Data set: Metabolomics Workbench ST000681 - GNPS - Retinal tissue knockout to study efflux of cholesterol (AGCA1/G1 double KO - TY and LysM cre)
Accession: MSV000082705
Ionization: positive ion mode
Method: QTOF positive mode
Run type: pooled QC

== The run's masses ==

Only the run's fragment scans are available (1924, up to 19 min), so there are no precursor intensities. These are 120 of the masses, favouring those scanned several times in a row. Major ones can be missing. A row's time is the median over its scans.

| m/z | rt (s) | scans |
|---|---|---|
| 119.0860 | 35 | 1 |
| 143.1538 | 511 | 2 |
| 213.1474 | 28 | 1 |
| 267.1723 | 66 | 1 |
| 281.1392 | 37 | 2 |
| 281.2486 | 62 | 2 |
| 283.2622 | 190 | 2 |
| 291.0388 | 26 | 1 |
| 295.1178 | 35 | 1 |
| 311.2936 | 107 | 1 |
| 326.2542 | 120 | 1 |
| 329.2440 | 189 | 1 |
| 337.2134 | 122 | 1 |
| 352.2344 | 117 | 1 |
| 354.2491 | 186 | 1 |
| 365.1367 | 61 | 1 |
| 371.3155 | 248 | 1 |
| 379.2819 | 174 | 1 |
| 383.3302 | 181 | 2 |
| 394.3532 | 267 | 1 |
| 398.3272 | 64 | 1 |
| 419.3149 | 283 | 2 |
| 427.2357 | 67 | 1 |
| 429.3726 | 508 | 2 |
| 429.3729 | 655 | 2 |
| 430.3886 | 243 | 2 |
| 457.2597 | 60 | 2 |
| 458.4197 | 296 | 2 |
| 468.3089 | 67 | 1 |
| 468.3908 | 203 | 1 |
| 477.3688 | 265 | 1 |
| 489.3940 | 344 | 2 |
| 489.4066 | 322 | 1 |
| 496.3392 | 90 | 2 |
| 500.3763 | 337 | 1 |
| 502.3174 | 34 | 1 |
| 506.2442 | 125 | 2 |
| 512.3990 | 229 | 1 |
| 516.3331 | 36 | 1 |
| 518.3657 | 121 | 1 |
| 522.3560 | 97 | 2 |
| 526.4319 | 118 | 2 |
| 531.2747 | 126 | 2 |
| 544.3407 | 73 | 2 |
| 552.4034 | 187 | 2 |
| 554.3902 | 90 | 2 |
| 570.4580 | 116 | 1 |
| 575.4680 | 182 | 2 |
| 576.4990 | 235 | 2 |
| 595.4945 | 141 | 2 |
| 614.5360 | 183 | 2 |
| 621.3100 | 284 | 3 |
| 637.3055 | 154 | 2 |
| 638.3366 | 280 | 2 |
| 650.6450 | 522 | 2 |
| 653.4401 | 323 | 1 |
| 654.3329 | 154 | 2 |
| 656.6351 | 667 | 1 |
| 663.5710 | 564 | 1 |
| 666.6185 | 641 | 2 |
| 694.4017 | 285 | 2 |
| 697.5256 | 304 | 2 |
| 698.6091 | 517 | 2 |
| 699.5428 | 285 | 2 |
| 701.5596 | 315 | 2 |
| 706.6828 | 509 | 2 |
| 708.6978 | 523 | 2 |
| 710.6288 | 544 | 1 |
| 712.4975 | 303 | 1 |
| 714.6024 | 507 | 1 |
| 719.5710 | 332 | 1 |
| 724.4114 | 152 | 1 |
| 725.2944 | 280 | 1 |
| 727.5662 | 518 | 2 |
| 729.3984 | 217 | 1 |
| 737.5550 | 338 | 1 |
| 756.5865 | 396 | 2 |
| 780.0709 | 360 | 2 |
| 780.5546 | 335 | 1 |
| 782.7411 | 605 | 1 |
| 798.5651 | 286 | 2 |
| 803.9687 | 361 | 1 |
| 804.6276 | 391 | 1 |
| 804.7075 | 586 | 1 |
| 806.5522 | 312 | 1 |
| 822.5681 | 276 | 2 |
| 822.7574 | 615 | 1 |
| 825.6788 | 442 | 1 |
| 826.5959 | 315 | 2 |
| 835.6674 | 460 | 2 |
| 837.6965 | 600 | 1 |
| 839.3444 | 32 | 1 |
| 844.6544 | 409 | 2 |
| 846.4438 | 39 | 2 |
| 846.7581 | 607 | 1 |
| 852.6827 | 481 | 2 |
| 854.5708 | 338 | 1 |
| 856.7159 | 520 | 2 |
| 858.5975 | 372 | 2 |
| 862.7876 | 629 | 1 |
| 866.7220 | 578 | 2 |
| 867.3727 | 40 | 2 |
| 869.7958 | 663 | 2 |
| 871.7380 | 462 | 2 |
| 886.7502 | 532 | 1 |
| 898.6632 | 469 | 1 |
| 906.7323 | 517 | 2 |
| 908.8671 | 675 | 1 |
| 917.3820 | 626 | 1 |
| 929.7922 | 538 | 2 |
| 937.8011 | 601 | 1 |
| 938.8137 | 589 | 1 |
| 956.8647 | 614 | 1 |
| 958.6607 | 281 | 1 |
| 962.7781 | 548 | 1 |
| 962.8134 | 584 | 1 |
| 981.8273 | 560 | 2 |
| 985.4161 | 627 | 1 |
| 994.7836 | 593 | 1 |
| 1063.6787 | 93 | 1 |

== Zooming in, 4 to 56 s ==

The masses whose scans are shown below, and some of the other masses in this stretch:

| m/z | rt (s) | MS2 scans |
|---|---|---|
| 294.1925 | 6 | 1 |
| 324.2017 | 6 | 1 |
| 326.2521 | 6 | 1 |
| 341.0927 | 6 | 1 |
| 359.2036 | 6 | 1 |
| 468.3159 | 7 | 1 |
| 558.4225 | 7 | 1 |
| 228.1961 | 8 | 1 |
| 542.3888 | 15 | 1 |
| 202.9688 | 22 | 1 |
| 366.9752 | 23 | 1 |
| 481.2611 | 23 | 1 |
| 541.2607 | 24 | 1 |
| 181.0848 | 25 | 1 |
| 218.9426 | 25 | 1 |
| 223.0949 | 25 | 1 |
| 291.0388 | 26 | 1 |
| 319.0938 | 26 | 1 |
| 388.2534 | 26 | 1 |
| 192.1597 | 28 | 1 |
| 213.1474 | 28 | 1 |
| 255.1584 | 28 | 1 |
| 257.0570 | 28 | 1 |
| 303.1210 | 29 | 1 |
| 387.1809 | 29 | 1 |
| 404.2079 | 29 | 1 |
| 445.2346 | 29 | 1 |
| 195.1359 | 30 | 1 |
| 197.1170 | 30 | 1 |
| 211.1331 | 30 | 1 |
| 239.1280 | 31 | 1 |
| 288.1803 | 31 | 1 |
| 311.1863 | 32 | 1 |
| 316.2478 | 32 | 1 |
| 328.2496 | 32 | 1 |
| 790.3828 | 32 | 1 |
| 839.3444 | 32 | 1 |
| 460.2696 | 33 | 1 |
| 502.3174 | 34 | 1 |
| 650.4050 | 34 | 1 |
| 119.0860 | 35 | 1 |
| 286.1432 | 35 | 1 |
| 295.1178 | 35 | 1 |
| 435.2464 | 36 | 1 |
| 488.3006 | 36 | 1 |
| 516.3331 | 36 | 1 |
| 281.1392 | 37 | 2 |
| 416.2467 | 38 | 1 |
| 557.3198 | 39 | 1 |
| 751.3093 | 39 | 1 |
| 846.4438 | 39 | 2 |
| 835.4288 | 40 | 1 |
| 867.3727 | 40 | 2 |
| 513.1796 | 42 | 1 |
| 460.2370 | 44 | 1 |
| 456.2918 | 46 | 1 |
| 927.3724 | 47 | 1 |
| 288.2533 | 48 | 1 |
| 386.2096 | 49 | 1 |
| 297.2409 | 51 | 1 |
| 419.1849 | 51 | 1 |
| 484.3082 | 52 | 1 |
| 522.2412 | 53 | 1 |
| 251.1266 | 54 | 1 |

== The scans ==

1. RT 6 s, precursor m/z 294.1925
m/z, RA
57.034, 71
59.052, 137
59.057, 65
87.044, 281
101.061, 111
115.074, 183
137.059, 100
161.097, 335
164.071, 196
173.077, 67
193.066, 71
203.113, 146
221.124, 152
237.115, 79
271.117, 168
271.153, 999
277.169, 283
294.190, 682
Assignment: By mass alone: 87.044 C4H7O2+, 57.034 C3H5O+.

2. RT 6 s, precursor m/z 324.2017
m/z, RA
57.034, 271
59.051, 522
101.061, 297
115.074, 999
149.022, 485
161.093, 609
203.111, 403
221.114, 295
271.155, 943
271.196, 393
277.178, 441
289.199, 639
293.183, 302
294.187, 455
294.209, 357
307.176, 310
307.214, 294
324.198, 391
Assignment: Neutral losses: NH3 to 307.176. Tentative composition C14H30NO7+. The call may need more than this one scan.

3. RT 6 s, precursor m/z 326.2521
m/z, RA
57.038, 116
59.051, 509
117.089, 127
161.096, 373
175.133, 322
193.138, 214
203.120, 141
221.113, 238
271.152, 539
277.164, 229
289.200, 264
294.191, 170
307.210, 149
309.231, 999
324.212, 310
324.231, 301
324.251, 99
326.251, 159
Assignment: Tentative composition C15H36NO6+. The call may need more than this one scan. Much of the strong signal is not assigned to this ion.

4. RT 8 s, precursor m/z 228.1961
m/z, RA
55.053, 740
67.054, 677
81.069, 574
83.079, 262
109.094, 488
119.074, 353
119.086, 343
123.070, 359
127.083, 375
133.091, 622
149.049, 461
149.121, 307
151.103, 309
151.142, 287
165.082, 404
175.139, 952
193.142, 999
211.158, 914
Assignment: Fragments: 119.086 C9H11+, 81.069 C6H9+, 67.054 C5H7+. Tentative composition C13H26NO2+.

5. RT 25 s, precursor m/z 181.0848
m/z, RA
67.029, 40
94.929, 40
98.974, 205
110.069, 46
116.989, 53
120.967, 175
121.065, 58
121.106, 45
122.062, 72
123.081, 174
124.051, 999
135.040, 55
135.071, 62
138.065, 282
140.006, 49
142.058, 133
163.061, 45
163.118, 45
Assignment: Tentative composition C10H13O3+. The call may need more than this one scan.

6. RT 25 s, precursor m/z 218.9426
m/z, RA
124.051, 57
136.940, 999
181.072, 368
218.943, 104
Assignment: Reads as inorganic or metal-containing ion.

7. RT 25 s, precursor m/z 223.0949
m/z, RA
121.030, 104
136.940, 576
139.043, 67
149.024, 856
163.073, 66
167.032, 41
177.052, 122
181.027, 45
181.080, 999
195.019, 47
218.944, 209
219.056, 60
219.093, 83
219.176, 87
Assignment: Neutral losses: C2H6O to 177.052. Tentative composition C10H16NaO4+. The call may need more than this one scan. Much of the strong signal is not assigned to this ion.

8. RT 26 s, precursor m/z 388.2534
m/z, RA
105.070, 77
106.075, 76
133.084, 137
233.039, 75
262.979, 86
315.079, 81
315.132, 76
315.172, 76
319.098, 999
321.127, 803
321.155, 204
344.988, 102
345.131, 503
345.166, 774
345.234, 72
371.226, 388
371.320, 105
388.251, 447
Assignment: Neutral losses: NH3 to 371.226. Tentative composition C16H38NO9+. The call may need more than this one scan. Much of the strong signal is not assigned to this ion.

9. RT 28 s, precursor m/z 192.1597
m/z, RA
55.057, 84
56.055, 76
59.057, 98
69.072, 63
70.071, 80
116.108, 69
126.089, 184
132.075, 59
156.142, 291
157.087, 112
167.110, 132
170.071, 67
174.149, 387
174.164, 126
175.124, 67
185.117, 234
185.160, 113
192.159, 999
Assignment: Neutral losses: H2O to 174.149. [M+H]+ of C9H21NO3; best candidate, uncertain: Triisopropanolamine, CC(O)CN(CC(C)O)CC(C)O.

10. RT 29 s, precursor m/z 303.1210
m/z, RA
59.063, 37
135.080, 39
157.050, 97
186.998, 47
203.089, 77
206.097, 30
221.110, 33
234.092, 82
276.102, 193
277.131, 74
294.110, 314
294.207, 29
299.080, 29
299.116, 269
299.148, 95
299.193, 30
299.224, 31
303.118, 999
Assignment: Fragments: 203.089 C7H16NaO5+, 157.050 C7H9O4+, 135.080 C9H11O+. Tentative composition C15H20NaO5+.

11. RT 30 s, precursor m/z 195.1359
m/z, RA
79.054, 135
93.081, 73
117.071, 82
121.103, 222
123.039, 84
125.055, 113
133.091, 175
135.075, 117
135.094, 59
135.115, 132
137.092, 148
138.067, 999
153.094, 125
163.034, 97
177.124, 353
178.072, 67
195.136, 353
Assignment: Neutral losses: H2O to 177.124.

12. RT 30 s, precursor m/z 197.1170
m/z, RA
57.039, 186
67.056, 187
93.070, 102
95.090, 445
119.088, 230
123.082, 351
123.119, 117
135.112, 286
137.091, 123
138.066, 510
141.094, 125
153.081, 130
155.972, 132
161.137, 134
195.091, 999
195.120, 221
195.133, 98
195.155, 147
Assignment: By mass alone: 93.070 C7H9+.

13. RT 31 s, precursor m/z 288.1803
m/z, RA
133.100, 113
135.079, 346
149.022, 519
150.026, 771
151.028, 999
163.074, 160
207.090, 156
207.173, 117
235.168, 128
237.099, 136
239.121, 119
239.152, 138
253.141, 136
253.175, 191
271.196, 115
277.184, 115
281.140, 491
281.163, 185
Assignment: Neutral losses: H2O + NH3 to 253.141. Tentative composition C14H26NO5+. The call may need more than this one scan. Much of the strong signal is not assigned to this ion.

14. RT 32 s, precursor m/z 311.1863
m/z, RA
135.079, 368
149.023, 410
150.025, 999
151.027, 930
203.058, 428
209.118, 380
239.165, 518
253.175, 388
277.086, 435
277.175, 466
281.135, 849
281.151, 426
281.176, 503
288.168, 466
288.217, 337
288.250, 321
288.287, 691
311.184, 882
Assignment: Neutral losses: CH2O to 281.176. Tentative composition C17H27O5+. The call may need more than this one scan. Much of the strong signal is not assigned to this ion.

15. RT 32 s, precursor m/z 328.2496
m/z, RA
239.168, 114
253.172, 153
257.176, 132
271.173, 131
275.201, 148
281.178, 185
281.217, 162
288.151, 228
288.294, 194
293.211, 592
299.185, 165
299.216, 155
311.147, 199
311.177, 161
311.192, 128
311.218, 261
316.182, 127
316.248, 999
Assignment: Neutral losses: H2O + NH3 to 293.211. Peaks explained: 293.211 C18H29O3+, 275.201 C18H27O2+. Tentative composition C18H34NO4+.

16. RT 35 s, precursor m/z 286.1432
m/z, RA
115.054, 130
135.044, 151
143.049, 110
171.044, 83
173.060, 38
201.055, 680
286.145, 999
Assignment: Assigned ions: 201.055 C12H9O3+, 135.044 C8H7O2+. Putatively Piperine (C17H19NO3, [M+H]+): O=C(C=CC=Cc1ccc2c(c1)OCO2)N1CCCCC1 Isomers are not excluded.

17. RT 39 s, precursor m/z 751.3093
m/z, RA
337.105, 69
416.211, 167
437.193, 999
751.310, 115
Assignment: Formula candidates: C40H51N2O8S2+ 0.24.

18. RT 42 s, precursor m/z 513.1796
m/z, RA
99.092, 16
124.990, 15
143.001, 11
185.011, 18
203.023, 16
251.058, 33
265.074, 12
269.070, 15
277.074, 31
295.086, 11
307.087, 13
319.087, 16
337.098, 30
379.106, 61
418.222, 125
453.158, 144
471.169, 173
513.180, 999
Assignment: Neutral losses: C2H2O to 471.169, C2H4O2 to 453.158. By mass alone: 99.092 C5H11N2+.

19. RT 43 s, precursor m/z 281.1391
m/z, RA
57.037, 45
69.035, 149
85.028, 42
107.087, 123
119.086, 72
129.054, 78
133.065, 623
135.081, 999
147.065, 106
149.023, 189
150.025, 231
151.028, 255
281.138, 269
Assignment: Neutral losses: C6H10O4 to 135.081. Ion C15H21O5+, likely [M+H]+ of C15H20O5; structure open.

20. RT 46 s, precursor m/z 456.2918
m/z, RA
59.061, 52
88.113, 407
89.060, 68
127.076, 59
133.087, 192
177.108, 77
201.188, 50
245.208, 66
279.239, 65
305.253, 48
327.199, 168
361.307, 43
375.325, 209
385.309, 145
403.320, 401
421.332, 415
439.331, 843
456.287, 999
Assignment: By mass alone: 127.076 C7H11O2+, 89.060 C4H9O2+, 88.113 C5H14N+, 59.061 C2H7N2+.

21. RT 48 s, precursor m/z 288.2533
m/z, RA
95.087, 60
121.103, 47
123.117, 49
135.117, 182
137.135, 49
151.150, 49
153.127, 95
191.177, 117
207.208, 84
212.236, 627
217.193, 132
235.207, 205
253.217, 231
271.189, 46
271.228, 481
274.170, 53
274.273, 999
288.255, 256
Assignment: Assigned ions: 253.217 C16H29O2+, 235.207 C16H27O+, 212.236 C14H30N+, 153.127 C10H17O+, 135.117 C10H15+, 123.117 C9H15+. Tentative composition C16H34NO3+.

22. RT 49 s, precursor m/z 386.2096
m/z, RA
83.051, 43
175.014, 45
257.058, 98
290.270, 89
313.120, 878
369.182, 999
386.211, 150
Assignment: Neutral losses: NH3 to 369.182. Assigned ions: 369.182 C19H30O5P+, 313.120 C15H22O5P+, 257.058 C11H14O5P+. Tentative composition C19H33NO5P+.

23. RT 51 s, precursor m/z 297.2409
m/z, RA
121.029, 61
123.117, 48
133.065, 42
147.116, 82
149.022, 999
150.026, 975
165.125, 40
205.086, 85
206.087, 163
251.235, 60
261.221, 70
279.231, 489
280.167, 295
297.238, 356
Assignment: Neutral losses: H2O to 279.231.

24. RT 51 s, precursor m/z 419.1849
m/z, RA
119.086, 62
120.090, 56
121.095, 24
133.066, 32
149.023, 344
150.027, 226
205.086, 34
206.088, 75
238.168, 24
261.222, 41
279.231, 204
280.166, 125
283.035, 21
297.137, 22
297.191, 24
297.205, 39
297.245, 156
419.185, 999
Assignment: Tentative composition C24H28NaO5+. This ion alone may not settle the call.

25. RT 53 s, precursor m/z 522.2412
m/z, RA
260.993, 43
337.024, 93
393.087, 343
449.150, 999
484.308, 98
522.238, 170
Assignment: Formula candidates: C30H37NO5P+ 0.09.

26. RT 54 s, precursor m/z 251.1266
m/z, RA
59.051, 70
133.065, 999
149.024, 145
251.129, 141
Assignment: Fragment formulas: 149.024 C8H5O3+, 133.065 C9H9O+. Ion C14H19O4+, likely [M+H]+ of C14H18O4; structure open.

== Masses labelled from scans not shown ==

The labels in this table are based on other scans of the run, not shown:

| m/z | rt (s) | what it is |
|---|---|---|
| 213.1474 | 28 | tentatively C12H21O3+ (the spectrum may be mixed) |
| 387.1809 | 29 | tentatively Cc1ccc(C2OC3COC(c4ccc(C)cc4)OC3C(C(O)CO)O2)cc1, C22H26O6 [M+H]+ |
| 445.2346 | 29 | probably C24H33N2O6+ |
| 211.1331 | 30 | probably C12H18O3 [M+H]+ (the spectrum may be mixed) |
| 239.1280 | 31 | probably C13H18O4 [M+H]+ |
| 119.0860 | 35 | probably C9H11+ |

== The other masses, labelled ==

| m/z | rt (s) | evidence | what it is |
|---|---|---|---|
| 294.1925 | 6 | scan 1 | unknown |
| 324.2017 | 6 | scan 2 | tentatively C14H30NO7+ |
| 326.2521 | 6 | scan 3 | tentatively C15H36NO6+ (the spectrum may be mixed) |
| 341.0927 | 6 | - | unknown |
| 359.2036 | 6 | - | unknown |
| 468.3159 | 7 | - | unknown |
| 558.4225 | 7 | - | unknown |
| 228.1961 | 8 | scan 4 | tentatively C13H26NO2+ |
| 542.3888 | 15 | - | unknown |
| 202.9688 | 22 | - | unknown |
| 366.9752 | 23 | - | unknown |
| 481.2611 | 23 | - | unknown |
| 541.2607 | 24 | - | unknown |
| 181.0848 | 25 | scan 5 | tentatively C10H13O3+ |
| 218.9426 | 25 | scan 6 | probably an inorganic or metal-containing ion |
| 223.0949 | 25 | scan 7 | tentatively C10H16NaO4+ (the spectrum may be mixed) |
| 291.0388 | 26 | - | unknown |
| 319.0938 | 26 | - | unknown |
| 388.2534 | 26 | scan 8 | tentatively C16H38NO9+ (the spectrum may be mixed) |
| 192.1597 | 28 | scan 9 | tentatively Triisopropanolamine, C9H21NO3 [M+H]+, usually a lab contaminant |
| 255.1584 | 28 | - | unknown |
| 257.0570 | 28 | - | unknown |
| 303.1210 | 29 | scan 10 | tentatively C15H20NaO5+ |
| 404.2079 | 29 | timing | probably [M+NH4]+ of the molecule that gives 387.1809 (C22H26O6) |
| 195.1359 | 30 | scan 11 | unknown |
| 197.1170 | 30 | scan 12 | unknown |
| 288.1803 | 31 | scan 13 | tentatively C14H26NO5+ (the spectrum may be mixed) |
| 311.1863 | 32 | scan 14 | tentatively C17H27O5+ (the spectrum may be mixed) |
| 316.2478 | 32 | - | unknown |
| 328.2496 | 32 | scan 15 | tentatively C18H34NO4+ |
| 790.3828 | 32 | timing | probably [2M+NH4]+ of the molecule that gives 387.1809 (C22H26O6) |
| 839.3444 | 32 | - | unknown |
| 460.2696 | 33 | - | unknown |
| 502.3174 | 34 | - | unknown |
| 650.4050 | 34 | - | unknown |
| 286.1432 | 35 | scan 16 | putatively Piperine, C17H19NO3 [M+H]+ |
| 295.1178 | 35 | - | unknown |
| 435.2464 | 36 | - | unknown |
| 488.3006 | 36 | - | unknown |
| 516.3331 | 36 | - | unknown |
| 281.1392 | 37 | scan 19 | probably C15H20O5 [M+H]+ |
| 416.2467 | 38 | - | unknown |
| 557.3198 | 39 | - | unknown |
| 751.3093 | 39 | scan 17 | unknown |
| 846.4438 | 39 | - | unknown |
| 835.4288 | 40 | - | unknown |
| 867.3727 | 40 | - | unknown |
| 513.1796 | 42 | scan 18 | unknown |
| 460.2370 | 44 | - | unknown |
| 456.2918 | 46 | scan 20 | unknown |
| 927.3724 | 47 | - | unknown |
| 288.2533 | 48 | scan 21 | tentatively C16H34NO3+ |
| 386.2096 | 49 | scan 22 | tentatively C19H33NO5P+ |
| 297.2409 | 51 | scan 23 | unknown |
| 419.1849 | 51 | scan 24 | tentatively C24H28NaO5+ |
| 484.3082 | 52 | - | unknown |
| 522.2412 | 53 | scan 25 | unknown |
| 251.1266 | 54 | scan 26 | probably C14H18O4 [M+H]+ |

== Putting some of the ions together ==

- At 29 s, 3 masses probably come from one molecule, tentatively Cc1ccc(C2OC3COC(c4ccc(C)cc4)OC3C(C(O)CO)O2)cc1 (C22H26O6): 387.1809 [M+H]+, 404.2079 [M+NH4]+ and 790.3828 [2M+NH4]+.